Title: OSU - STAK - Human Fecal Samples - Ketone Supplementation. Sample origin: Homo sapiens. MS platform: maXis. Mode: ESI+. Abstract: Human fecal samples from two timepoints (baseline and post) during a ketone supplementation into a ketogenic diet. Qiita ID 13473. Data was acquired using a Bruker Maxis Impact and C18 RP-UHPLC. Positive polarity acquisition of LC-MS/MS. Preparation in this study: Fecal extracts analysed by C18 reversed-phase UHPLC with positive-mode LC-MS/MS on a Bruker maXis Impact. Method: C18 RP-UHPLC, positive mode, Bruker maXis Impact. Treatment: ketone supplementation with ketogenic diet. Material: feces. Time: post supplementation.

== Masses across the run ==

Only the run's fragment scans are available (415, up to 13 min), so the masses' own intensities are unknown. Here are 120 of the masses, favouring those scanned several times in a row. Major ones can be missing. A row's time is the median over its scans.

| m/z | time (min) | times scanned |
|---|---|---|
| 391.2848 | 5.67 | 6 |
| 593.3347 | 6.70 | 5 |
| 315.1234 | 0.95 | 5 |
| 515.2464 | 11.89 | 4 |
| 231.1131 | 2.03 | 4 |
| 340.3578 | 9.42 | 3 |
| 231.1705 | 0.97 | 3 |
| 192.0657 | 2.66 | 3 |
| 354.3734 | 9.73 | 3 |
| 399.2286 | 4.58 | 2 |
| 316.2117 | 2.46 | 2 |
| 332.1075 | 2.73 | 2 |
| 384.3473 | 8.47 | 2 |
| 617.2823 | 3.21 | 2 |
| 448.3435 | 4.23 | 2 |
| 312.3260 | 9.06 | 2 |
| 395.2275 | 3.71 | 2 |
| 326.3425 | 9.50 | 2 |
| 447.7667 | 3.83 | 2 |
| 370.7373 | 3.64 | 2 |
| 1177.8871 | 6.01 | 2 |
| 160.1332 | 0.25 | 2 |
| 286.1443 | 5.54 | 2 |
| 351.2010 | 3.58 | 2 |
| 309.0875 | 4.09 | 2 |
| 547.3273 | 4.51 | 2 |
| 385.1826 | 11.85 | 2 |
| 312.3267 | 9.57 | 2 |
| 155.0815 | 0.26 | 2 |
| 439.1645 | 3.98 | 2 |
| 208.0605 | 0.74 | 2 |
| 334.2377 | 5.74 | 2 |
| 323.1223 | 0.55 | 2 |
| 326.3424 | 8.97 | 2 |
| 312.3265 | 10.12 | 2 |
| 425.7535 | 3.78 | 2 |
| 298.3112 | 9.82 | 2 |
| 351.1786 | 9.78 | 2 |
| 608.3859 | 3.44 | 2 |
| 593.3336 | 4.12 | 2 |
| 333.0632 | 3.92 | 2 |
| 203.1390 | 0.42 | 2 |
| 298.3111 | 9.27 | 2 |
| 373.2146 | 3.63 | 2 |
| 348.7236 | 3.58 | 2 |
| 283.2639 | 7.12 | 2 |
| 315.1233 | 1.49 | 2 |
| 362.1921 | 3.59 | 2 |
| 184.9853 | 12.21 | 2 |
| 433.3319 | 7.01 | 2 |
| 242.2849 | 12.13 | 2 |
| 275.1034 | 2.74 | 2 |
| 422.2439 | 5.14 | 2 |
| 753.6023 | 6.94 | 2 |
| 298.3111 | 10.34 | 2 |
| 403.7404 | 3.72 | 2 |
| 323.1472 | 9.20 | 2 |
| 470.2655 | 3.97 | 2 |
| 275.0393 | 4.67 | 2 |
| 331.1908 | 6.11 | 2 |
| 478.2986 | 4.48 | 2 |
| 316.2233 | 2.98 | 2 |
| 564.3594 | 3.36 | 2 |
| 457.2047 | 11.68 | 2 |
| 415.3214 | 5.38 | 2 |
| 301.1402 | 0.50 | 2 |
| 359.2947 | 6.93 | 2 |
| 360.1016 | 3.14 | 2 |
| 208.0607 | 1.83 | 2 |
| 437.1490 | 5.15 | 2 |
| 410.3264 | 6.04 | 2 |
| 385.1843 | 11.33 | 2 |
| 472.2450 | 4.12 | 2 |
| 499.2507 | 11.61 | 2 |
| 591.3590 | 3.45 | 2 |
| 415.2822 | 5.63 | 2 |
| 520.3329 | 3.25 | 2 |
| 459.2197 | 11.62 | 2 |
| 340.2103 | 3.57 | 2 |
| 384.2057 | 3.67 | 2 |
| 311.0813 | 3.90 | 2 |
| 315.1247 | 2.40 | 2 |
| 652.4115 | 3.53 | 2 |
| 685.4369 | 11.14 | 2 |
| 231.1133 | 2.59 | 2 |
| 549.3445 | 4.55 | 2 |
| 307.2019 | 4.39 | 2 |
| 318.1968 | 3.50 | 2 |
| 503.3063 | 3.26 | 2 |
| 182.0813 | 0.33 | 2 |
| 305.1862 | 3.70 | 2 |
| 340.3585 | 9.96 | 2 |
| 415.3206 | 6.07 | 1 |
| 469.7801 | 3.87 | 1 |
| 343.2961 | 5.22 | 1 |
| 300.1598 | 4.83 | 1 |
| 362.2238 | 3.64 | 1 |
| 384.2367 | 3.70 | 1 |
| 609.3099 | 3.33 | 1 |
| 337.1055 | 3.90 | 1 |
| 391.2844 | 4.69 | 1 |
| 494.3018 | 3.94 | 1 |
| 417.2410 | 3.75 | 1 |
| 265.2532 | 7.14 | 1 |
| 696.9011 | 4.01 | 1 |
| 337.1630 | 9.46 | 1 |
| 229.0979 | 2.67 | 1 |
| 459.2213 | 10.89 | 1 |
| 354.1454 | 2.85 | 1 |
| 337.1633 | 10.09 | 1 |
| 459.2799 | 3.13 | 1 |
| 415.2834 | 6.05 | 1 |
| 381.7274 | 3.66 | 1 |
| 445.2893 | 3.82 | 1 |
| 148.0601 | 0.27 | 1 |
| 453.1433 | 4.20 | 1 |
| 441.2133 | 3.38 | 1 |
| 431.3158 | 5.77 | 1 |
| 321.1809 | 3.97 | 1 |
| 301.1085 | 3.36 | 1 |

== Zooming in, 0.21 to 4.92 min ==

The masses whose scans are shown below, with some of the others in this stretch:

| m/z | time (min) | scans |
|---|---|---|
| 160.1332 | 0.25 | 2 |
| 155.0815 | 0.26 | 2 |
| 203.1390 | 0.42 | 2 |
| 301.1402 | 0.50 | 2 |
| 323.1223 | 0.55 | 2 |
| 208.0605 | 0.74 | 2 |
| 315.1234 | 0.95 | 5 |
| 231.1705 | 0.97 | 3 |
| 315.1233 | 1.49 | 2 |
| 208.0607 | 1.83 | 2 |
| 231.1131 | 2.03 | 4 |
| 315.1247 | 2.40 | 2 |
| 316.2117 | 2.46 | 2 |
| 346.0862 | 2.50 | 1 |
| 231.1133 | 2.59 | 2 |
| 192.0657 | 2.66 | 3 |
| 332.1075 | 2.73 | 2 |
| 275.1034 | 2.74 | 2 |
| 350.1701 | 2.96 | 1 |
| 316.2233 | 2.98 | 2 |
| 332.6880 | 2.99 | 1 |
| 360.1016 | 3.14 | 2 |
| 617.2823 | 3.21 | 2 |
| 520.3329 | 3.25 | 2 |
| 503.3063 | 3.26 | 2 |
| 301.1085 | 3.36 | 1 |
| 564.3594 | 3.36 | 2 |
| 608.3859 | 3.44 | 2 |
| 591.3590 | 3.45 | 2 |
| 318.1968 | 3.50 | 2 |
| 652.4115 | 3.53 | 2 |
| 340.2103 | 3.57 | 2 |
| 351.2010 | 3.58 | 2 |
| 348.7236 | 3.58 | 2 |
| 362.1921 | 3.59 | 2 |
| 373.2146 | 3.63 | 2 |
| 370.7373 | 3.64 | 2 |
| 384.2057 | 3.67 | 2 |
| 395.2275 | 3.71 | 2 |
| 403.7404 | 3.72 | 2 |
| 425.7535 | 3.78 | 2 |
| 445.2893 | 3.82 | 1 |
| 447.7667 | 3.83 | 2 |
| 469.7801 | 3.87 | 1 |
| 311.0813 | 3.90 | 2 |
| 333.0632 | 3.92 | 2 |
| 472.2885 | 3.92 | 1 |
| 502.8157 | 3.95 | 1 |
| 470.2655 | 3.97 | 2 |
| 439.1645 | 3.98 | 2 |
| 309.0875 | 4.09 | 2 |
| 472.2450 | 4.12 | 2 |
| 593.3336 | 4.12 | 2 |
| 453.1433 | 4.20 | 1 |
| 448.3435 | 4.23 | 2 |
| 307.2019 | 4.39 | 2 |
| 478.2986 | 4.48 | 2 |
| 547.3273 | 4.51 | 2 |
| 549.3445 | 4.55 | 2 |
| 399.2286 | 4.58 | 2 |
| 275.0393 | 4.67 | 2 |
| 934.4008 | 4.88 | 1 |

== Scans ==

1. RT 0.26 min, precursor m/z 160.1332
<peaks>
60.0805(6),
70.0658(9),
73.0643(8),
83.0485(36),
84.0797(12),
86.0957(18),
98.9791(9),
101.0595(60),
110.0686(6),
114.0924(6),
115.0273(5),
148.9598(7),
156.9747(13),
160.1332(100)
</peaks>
Ion formula C8H18NO2+; adduct and structure open. A better scan would help confirm this. (p = 0.96).
Peak formulas, by exact mass:
- 60.0805 C3H10N+
- 70.0658 C4H8N+
- 73.0643 C4H9O+
- 83.0485 C5H7O+
- 84.0797 C5H10N+
- 86.0957 C5H12N+
- 101.0595 C5H9O2+
- 160.1332 C8H18NO2+ precursor

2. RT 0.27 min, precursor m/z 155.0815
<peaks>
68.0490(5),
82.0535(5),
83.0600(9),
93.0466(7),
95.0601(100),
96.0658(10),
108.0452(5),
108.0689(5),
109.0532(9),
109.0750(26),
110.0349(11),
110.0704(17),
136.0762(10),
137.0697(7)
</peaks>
Likely formula C7H10N2O2 ([M+H]+, ion C7H11N2O2+). (p = 0.80).
Peak formulas, by exact mass:
- 68.0490 C4H6N+
- 83.0600 C4H7N2+
- 95.0601 C5H7N2+
- 108.0452 C6H6NO+
- 109.0750 C6H9N2+
Structure candidates for C7H10N2O2 [M+H]+, most likely first:
- 3-(3-methylimidazol-4-yl)propanoic acid, Cn1cncc1CCC(=O)O 0.15
- something else 0.85

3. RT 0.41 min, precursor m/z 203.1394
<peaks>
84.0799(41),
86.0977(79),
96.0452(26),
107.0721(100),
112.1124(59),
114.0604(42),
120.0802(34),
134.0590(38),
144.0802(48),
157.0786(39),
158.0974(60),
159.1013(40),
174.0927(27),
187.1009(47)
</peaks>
Best ion formula, uncertain: C9H19N2O3+.

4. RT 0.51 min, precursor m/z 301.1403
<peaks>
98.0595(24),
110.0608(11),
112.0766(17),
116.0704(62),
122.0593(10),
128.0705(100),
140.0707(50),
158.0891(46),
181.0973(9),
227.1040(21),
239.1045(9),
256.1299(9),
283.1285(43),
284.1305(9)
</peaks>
Likely formula C13H20N2O6 ([M+H]+, ion C13H21N2O6+). (p = 0.78).
Peak formulas, by exact mass:
- 98.0595 C5H8NO+
- 110.0608 C6H8NO+
- 116.0704 C5H10NO2+
- 122.0593 C7H8NO+
- 128.0705 C6H10NO2+
- 140.0707 C7H10NO2+
- 181.0973 C9H13N2O2+
- 283.1285 C13H19N2O5+

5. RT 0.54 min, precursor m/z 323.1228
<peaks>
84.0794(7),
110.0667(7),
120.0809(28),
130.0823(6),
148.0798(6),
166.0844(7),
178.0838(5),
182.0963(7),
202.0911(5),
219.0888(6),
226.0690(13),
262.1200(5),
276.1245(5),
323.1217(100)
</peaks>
Elutes with scan 4, and the two masses fit one molecule, C13H20N2O6, as [M+H]+ there and [M+Na]+ here. The ion is then C13H20N2NaO6+.

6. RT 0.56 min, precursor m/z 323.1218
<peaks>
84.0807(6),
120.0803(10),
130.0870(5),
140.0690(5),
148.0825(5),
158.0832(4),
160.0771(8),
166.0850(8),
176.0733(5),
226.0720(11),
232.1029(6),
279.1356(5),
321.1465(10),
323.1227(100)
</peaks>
Comes out with scan 4, and together they fit one molecule, C13H20N2O6, as [M+H]+ there and [M+Na]+ here. So this ion is probably C13H20N2NaO6+.

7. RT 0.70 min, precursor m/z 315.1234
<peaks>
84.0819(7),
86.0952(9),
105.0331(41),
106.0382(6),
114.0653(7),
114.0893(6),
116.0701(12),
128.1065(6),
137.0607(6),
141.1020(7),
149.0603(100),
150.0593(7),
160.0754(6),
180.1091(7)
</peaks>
Likely Diethylene glycol dibenzoate, O=C(OCCOCCOC(=O)c1ccccc1)c1ccccc1 or a close isomer (C18H18O5, [M+H]+). (p = 0.84).
Peak formulas, by exact mass:
- 105.0331 C7H5O+
- 149.0603 C9H9O2+
Structure candidates for C18H18O5 [M+H]+, most likely first:
- Diethylene glycol dibenzoate, O=C(OCCOCCOC(=O)c1ccccc1)c1ccccc1 0.37
- something else 0.63

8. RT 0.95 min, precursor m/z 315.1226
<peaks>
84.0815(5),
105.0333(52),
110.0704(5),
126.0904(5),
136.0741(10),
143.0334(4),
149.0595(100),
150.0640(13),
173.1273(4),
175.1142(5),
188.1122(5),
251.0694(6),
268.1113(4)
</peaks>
[M+H]+ of C18H18O5, probably Diethylene glycol dibenzoate, O=C(OCCOCCOC(=O)c1ccccc1)c1ccccc1. (p = 0.82).
Peak formulas, by exact mass:
- 105.0333 C7H5O+ benzoyl
- 143.0334 C6H7O4+
- 149.0595 C9H9O2+ (piece *CCOC(=O)c1ccccc1)
- 251.0694 C16H11O3+
Structure candidates for C18H18O5 [M+H]+, most likely first:
- Diethylene glycol dibenzoate, O=C(OCCOCCOC(=O)c1ccccc1)c1ccccc1 0.82
- something else 0.18

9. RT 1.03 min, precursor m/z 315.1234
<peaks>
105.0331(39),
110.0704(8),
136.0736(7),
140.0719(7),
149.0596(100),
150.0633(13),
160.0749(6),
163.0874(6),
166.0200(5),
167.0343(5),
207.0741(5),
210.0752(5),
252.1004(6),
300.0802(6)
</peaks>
[M+H]+ of C18H18O5, probably Diethylene glycol dibenzoate, O=C(OCCOCCOC(=O)c1ccccc1)c1ccccc1. (p = 0.81).
Peak formulas, by exact mass:
- 105.0331 C7H5O+ benzoyl
- 149.0596 C9H9O2+ (piece *CCOC(=O)c1ccccc1)
- 167.0343 C8H7O4+
Structure candidates for C18H18O5 [M+H]+, most likely first:
- Diethylene glycol dibenzoate, O=C(OCCOCCOC(=O)c1ccccc1)c1ccccc1 0.81
- something else 0.19

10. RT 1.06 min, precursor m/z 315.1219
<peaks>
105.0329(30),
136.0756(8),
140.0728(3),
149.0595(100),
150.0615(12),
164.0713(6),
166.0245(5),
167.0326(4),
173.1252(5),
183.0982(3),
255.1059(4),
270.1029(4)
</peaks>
[M+H]+ of C18H18O5, probably Diethylene glycol dibenzoate, O=C(OCCOCCOC(=O)c1ccccc1)c1ccccc1. A better scan would help confirm this. (p = 0.87).
Peak formulas, by exact mass:
- 105.0329 C7H5O+ benzoyl
- 149.0595 C9H9O2+ (piece *CCOC(=O)c1ccccc1)
Structure candidates for C18H18O5 [M+H]+, most likely first:
- Diethylene glycol dibenzoate, O=C(OCCOCCOC(=O)c1ccccc1)c1ccccc1 0.87
- something else 0.13

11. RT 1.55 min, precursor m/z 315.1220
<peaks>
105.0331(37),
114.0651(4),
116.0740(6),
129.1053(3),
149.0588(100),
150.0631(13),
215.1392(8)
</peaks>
[M+H]+ of C18H18O5, probably Diethylene glycol dibenzoate, O=C(OCCOCCOC(=O)c1ccccc1)c1ccccc1. (p = 0.84).
Peak formulas, by exact mass:
- 105.0331 C7H5O+ benzoyl
- 149.0588 C9H9O2+ (piece *CCOC(=O)c1ccccc1)
Structure candidates for C18H18O5 [M+H]+, most likely first:
- Diethylene glycol dibenzoate, O=C(OCCOCCOC(=O)c1ccccc1)c1ccccc1 0.84
- something else 0.16

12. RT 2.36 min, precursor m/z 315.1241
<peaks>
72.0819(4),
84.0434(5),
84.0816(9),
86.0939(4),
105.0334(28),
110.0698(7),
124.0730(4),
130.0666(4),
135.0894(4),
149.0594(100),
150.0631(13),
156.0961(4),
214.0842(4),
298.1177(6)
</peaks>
[M+H]+ of C18H18O5, probably Diethylene glycol dibenzoate, O=C(OCCOCCOC(=O)c1ccccc1)c1ccccc1. A better scan would help confirm this. (p = 0.74).
Peak formulas, by exact mass:
- 105.0334 C7H5O+ benzoyl
- 149.0594 C9H9O2+ (piece *CCOC(=O)c1ccccc1)
Structure candidates for C18H18O5 [M+H]+, most likely first:
- Diethylene glycol dibenzoate, O=C(OCCOCCOC(=O)c1ccccc1)c1ccccc1 0.74
- something else 0.26

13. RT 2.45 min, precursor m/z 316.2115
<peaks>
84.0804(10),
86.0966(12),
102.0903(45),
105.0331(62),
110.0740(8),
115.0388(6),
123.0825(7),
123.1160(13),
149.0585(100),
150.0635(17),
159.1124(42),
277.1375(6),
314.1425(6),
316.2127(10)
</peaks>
Best ion formula, uncertain: C16H30NO5+. This spectrum alone may not be enough to confirm it. (p = 0.64).
Peak formulas, by exact mass:
- 84.0804 C5H10N+
- 86.0966 C5H12N+
- 102.0903 C5H12NO+
- 105.0331 C7H5O+
- 115.0388 C5H7O3+
- 123.1160 C9H15+
- 149.0585 C9H9O2+
- 316.2127 C16H30NO5+ precursor

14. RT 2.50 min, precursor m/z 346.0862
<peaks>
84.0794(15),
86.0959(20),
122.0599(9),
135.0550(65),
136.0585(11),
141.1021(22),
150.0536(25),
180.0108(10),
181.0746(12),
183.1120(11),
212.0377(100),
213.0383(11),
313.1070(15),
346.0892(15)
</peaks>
Likely formula C16H15N3O4S ([M+H]+, ion C16H16N3O4S+). (p = 0.90). Likely class: Benzimidazoles.
Peak formulas, by exact mass:
- 122.0599 C7H8NO+
- 135.0550 C7H7N2O+
- 180.0108 C8H6NO2S+
- 181.0746 C12H9N2+
- 212.0377 C9H10NO3S+
- 313.1070 C16H15N3O4+•
Structure candidates for C16H15N3O4S [M+H]+, most likely first:
- COc1c(C(=O)O)cnc(CSc2nc3ccc(O)cc3[nH]2)c1C (in silico) 0.19
- something else 0.81

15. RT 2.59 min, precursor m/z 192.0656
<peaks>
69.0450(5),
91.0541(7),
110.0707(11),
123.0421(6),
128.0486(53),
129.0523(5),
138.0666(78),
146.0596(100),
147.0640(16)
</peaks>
[M+H]+ of C10H9NO3, probably (2-oxo-2,3-dihydro-1H-indol-3-yl)acetic acid, O=C(O)CC1C(O)=Nc2ccccc21. (p = 0.74). Likely class: Indoles and derivatives.
Peak formulas, by exact mass:
- 91.0541 C7H7+ benzyl/tropylium
- 128.0486 C9H6N+
- 138.0666 C8H10O2+•
- 146.0596 C9H8NO+
Structure candidates for C10H9NO3 [M+H]+, most likely first:
- (2-oxo-2,3-dihydro-1H-indol-3-yl)acetic acid, O=C(O)CC1C(O)=Nc2ccccc21 0.74
- 3-hydroxy-3,4-dihydro-1H-1-benzazepine-2,5-dione, O=C1CC(O)C(=O)Nc2ccccc21 0.05
- something else 0.21

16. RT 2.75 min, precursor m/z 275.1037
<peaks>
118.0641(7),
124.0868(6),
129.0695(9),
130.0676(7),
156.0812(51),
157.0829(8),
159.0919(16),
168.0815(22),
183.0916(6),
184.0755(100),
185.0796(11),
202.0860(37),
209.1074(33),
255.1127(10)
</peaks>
Candidate ion formulas, none certain: C14H15N2O4+ 0.88. Top candidate: [M+H]+ of C14H14N2O4. If C14H15N2O4+: assigned product ions: 202.0860 C12H12NO2+, 184.0755 C12H10NO+, 183.0916 C12H11N2+, 168.0815 C12H10N+, 159.0919 C10H11N2+, 156.0812 C11H10N+, 129.0695 C10H9+, 118.0641 C8H8N+.

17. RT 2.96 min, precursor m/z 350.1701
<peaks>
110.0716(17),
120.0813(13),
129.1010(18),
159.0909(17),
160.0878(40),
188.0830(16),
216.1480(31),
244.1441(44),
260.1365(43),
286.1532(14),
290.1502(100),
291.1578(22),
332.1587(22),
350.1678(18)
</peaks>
Neutral losses: H2O to 332.1587, CH2O2 + H2O to 286.1532. Small ions: 159.0909 C10H11N2+, 120.0813 C8H10N+. Candidate ion formulas, none certain: C17H24N3O5+ 0.18.

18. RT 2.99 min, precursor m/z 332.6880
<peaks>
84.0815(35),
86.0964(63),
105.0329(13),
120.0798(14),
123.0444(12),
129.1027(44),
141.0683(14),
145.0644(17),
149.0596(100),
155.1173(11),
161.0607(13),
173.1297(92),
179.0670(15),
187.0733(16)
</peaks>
Small ions: 129.1027 C6H13N2O+, 123.0444 C7H7O2+, 120.0798 C8H10N+, 86.0964 C5H12N+, 84.0815 C5H10N+.

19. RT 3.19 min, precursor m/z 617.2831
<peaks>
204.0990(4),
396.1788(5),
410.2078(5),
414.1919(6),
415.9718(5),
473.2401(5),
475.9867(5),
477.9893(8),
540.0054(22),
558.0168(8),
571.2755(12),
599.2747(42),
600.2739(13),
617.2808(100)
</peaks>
Neutral losses: CH2O2 to 571.2755.

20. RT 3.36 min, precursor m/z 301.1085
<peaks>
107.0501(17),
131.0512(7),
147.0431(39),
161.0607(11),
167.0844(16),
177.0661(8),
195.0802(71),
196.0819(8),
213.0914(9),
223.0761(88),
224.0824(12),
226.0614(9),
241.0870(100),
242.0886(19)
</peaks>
Likely formula C17H16O5 ([M+H]+, ion C17H17O5+). (p = 0.80).
Peak formulas, by exact mass:
- 147.0431 C9H7O2+
- 167.0844 C13H11+
- 195.0802 C14H11O+
- 213.0914 C14H13O2+
- 223.0761 C15H11O2+
- 241.0870 C15H13O3+

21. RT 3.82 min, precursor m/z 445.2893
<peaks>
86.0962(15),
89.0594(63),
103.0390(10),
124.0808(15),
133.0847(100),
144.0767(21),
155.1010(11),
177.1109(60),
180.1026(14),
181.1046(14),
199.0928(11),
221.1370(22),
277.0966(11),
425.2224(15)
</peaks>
Small ions: 103.0390 C4H7O3+, 89.0594 C4H9O2+, 86.0962 C5H12N+.

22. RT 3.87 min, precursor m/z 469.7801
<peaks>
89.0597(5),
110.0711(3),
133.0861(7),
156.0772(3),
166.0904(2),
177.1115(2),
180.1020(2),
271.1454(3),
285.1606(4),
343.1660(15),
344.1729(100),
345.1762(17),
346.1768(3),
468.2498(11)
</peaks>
Small ions: 133.0861 C6H13O3+, 89.0597 C4H9O2+.

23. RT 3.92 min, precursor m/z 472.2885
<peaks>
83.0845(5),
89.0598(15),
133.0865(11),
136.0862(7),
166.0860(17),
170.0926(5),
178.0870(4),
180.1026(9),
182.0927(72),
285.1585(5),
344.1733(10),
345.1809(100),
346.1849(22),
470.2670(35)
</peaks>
Small ions: 136.0862 C7H10N3+, 133.0865 C6H13O3+, 89.0598 C4H9O2+.

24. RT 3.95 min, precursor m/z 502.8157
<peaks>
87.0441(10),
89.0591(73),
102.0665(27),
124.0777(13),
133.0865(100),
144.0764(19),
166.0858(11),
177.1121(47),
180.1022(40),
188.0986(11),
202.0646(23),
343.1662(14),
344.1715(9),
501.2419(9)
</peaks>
Small ions: 133.0865 C6H13O3+, 89.0591 C4H9O2+, 87.0441 C4H7O2+.

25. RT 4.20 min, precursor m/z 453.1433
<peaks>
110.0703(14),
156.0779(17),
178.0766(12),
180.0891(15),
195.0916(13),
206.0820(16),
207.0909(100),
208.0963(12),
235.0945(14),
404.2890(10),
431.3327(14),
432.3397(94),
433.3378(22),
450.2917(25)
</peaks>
Likely formula C22H21ClN6O3 ([M+H]+, ion C22H22ClN6O3+).

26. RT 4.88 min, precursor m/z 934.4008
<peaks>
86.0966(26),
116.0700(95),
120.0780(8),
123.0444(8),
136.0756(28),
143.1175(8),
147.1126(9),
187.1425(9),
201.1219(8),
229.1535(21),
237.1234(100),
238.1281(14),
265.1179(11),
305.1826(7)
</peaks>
Small ions: 147.1126 C6H15N2O2+, 123.0444 C7H7O2+, 116.0700 C5H10NO2+, 86.0966 C5H12N+.

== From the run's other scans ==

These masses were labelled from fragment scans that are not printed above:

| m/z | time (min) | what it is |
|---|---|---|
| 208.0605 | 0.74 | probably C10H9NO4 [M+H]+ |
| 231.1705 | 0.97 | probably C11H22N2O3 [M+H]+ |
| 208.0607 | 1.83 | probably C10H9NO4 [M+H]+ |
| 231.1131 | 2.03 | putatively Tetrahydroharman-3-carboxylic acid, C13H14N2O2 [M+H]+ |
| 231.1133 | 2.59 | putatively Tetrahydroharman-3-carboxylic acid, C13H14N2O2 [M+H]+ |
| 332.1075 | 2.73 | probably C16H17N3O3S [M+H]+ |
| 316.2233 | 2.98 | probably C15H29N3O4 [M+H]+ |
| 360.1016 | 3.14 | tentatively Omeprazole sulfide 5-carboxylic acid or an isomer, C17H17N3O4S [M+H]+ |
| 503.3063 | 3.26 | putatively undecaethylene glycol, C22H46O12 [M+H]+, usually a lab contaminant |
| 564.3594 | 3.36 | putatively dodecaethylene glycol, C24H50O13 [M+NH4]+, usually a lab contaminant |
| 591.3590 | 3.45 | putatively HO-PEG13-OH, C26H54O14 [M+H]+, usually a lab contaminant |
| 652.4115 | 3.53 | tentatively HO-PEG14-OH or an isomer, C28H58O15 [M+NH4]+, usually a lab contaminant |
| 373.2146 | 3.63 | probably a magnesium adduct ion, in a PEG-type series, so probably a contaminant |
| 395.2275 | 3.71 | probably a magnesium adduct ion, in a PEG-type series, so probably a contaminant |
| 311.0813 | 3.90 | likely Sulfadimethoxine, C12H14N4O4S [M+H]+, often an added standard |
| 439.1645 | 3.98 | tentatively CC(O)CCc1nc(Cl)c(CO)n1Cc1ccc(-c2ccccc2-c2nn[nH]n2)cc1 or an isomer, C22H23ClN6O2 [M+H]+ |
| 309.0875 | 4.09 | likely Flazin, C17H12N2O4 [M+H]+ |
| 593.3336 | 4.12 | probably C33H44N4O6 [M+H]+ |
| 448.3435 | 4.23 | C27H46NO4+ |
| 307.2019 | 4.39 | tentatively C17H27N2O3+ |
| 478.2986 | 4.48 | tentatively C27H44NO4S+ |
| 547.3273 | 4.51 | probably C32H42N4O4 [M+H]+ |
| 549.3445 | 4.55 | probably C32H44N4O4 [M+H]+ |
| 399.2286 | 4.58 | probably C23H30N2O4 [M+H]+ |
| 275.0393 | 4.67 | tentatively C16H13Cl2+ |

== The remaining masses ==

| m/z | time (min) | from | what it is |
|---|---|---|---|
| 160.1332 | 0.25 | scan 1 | probably C8H18NO2+ |
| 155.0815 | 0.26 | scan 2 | probably C7H10N2O2 [M+H]+ |
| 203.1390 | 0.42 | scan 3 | tentatively C9H19N2O3+ |
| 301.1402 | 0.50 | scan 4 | probably C13H20N2O6 [M+H]+ |
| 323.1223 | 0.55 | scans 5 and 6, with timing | probably [M+Na]+ of the molecule that gives 301.1402 (C13H20N2O6) |
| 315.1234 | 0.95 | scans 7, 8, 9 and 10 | likely Diethylene glycol dibenzoate or an isomer, C18H18O5 [M+H]+, usually a lab contaminant |
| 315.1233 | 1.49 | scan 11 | likely Diethylene glycol dibenzoate, C18H18O5 [M+H]+, usually a lab contaminant |
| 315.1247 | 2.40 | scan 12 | likely Diethylene glycol dibenzoate, C18H18O5 [M+H]+, usually a lab contaminant |
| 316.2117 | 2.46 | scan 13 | tentatively C16H30NO5+ |
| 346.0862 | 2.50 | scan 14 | probably C16H15N3O4S [M+H]+ |
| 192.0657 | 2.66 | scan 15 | likely (2-oxo-2,3-dihydro-1H-indol-3-yl)acetic acid, C10H9NO3 [M+H]+ |
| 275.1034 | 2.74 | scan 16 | unlabelled |
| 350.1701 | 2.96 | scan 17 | unlabelled |
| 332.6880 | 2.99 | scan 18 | unlabelled |
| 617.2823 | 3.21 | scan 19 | unlabelled |
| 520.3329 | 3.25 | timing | probably [M+NH4]+ of the molecule that gives 503.3063 (putatively undecaethylene glycol), usually a lab contaminant |
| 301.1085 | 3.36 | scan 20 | probably C17H16O5 [M+H]+ |
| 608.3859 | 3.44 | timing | probably [M+NH4]+ of the molecule that gives 591.3590 (putatively HO-PEG13-OH), usually a lab contaminant |
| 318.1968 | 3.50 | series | probably a PEG-type polymer or detergent, one of a series with steps of C2H4O |
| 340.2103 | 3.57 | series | probably a PEG-type polymer or detergent, one of a series with steps of C2H4O |
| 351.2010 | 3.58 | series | probably a PEG-type polymer or detergent, one of a series with steps of C2H4O |
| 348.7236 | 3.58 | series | probably a PEG-type polymer or detergent, one of a series with steps of C2H4O |
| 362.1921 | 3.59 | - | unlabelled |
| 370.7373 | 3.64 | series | probably a PEG-type polymer or detergent, one of a series with steps of C2H4O |
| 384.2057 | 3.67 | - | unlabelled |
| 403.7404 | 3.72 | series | probably a PEG-type polymer or detergent, one of a series with steps of C2H4O |
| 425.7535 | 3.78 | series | probably a PEG-type polymer or detergent, one of a series with steps of C2H4O |
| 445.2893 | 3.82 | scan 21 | unlabelled |
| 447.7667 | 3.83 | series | probably a PEG-type polymer or detergent, one of a series with steps of C2H4O |
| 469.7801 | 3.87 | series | probably a PEG-type polymer or detergent, one of a series with steps of C2H4O |
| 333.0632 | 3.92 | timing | probably [M+Na]+ of the molecule that gives 311.0813 (likely Sulfadimethoxine), often an added standard |
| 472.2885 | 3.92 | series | probably a PEG-type polymer or detergent, one of a series with steps of C2H4O |
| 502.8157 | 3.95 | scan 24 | unlabelled |
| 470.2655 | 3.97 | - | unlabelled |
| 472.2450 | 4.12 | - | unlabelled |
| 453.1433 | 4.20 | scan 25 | probably C22H21ClN6O3 [M+H]+ |
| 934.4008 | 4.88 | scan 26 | unlabelled |

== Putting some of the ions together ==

- At 0.50 min, 2 masses probably come from one molecule, C13H20N2O6: 301.1402 [M+H]+ and 323.1223 [M+Na]+.
- At 3.26 min, 2 masses probably come from one molecule, putatively undecaethylene glycol (C22H46O12), usually a lab contaminant: 503.3063 [M+H]+ and 520.3329 [M+NH4]+.
- At 3.45 min, 2 masses probably come from one molecule, putatively HO-PEG13-OH (C26H54O14), usually a lab contaminant: 591.3590 [M+H]+ and 608.3859 [M+NH4]+.
- At 3.90 min, 2 masses probably come from one molecule, likely Sulfadimethoxine (C12H14N4O4S), often an added standard: 311.0813 [M+H]+ and 333.0632 [M+Na]+.